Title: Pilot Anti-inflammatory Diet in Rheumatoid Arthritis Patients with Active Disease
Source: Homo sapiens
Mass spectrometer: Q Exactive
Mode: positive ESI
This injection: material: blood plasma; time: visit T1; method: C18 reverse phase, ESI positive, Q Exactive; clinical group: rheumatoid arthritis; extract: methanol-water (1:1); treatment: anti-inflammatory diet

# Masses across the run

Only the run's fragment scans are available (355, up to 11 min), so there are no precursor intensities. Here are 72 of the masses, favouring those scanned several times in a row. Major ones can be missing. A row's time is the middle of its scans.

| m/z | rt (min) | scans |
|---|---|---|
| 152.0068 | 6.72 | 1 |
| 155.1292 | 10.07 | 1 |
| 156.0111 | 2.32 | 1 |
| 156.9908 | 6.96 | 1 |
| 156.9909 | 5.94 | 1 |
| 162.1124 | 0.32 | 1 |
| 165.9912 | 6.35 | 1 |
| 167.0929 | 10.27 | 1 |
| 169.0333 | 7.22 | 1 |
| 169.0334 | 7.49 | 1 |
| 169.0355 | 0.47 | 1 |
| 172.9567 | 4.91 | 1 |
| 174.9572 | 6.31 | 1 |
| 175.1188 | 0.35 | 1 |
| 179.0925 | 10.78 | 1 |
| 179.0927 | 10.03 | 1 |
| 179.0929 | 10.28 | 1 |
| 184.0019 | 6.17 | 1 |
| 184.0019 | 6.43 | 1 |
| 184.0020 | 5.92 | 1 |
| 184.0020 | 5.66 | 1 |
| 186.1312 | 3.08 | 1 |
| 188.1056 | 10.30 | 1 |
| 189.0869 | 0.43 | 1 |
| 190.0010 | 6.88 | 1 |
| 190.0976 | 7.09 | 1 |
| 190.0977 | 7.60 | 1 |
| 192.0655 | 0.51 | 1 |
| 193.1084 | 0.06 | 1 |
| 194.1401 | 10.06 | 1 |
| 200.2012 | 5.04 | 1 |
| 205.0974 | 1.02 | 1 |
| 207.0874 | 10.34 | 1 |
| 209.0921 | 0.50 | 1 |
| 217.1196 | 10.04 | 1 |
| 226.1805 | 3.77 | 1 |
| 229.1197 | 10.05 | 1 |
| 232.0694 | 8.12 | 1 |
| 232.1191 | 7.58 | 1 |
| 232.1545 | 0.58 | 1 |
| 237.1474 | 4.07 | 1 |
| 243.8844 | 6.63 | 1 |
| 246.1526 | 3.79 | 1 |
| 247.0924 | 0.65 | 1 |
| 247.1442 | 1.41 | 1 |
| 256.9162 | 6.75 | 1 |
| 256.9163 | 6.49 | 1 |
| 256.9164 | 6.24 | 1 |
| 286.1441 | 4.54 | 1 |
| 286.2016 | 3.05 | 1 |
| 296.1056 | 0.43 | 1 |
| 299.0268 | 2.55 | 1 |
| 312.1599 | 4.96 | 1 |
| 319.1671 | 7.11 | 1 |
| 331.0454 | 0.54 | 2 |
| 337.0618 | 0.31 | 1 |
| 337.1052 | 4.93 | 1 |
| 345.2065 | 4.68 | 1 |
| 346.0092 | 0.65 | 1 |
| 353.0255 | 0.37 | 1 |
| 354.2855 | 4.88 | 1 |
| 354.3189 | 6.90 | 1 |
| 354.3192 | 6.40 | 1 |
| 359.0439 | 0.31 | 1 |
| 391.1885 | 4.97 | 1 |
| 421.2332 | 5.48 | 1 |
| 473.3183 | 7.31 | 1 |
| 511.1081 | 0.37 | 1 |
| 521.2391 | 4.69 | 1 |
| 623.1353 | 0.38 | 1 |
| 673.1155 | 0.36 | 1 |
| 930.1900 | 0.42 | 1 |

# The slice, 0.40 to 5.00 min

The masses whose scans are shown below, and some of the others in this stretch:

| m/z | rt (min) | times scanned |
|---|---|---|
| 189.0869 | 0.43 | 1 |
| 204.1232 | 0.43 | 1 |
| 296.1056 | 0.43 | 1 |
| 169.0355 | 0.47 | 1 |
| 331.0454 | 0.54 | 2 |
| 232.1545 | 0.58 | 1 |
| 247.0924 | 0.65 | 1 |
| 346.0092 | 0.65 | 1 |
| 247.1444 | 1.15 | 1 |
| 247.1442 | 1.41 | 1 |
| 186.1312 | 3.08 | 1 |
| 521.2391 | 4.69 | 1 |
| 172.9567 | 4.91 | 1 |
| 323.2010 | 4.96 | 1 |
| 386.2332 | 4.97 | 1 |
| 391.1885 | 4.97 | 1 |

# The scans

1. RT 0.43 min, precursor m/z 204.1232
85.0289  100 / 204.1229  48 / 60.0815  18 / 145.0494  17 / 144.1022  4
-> The ion is C9H18NO4+. Confidence 1.00. Likely class: Carboxylic acids and derivatives.
Fragment ions: 60.0815 = C3H10N+; 85.0289 = C4H5O2+; 144.1022 = C7H14NO2+ (loss of C2H4O2); 145.0494 = C6H9O4+ (loss of C3H9N); 204.1229 = C9H18NO4+ precursor

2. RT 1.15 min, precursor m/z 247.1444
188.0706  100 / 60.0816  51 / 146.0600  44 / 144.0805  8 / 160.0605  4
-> Level 2: Hypaphorine | C14H18N2O2 | [M+H]+ | C[N+](C)(C)C(Cc1c[nH]c2ccccc12)C(=O)[O-].
Fragment ions: 60.0816 = C3H10N+ protonated trimethylamine; 144.0805 = C10H10N+; 146.0600 = C9H8NO+; 188.0706 = C11H10NO2+ (loss of C3H9N)

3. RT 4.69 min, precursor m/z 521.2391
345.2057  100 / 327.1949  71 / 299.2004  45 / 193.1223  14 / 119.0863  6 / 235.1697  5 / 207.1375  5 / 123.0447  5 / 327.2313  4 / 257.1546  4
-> Likely formula C27H36O10 ([M+H]+, ion C27H37O10+). Confidence 0.91.
Ranked candidates for C27H36O10 [M+H]+: CCCCCc1cc(O)c2c(c1)OC(C)(C)C1CCC(C(=O)OC3OC(C(=O)O)C(O)C(O)C3O)=CC21: 42%; CCCCCc1cc(OC2OC(C(=O)O)C(O)C(O)C2O)c2c(c1)OC(C)(C)C1CCC(C(=O)O)=CC21: 5%; something else: 53%
Fragment ions: 119.0863 = C9H11+; 123.0447 = C7H7O2+; 193.1223 = C12H17O2+; 207.1375 = C13H19O2+; 235.1697 = C15H23O2+; 257.1546 = C17H21O2+; 299.2004 = C20H27O2+; 327.1949 = C21H27O3+; 327.2313 = C22H31O2+; 345.2057 = C21H29O4+

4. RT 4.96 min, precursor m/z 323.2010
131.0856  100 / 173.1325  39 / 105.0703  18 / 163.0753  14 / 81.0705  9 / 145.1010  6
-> The ion is C22H27O2+. Confidence 0.99.
Fragment ions: 81.0705 = C6H9+; 105.0703 = C8H9+; 131.0856 = C10H11+; 145.1010 = C11H13+; 163.0753 = C10H11O2+; 173.1325 = C13H17+

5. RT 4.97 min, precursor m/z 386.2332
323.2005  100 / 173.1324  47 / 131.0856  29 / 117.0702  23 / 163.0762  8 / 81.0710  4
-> [M+NH4]+ of C23H28O4; best candidate, uncertain: CC(C(=O)O)c1ccc(CCCCCc2ccc(C(C)C(=O)O)cc2)cc1. Confidence 0.53. Likely class: Prenol lipids.
Ranked candidates for C23H28O4 [M+NH4]+: CC(C(=O)O)c1ccc(CCCCCc2ccc(C(C)C(=O)O)cc2)cc1: 53%; 2-[4-[7-[4-(carboxymethyl)phenyl]heptyl]phenyl]acetic acid, O=C(O)Cc1ccc(CCCCCCCc2ccc(CC(=O)O)cc2)cc1: 9%; CC(C(=O)O)c1ccc(CC(C)(C)Cc2ccc(C(C)C(=O)O)cc2)cc1: 5%; something else: 33%
Fragment ions: 81.0710 = C6H9+; 117.0702 = C9H9+; 131.0856 = C10H11+; 163.0762 = C10H11O2+; 173.1324 = C13H17+; 323.2005 = C22H27O2+ (loss of CH5NO2)

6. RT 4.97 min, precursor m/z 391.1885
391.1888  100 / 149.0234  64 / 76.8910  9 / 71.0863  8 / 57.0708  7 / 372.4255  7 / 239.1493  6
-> Comes out with scan 5, and together they fit one molecule, C23H28O4, as [M+NH4]+ there and [M+Na]+ here. The ion is then C23H28NaO4+.
Fragment ions: 57.0708 = C4H9+; 71.0863 = C5H11+; 149.0234 = C8H5O3+; 391.1888 = C23H28NaO4+ precursor

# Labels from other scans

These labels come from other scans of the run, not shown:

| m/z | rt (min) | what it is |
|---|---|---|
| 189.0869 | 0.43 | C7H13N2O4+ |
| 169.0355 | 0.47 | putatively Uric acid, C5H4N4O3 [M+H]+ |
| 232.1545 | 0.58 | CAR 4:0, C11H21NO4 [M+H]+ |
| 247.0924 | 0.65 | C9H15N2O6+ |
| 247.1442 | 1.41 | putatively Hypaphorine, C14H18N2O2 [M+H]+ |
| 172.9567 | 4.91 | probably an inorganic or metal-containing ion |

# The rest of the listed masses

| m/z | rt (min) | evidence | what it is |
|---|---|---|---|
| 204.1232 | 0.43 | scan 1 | C9H18NO4+ |
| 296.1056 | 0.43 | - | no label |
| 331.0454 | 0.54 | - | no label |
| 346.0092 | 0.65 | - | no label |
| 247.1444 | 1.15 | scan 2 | putatively Hypaphorine, C14H18N2O2 [M+H]+ |
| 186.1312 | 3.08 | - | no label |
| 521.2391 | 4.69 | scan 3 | probably C27H36O10 [M+H]+ |
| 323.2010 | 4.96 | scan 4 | C22H27O2+ |
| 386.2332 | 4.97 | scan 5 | tentatively CC(C(=O)O)c1ccc(CCCCCc2ccc(C(C)C(=O)O)cc2)cc1, C23H28O4 [M+NH4]+ |
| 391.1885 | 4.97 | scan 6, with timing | probably [M+Na]+ of the molecule that gives 386.2332 (C23H28O4) |

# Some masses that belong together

- At 4.97 min, 2 masses probably come from one molecule, tentatively CC(C(=O)O)c1ccc(CCCCCc2ccc(C(C)C(=O)O)cc2)cc1 (C23H28O4): 386.2332 [M+NH4]+ and 391.1885 [M+Na]+.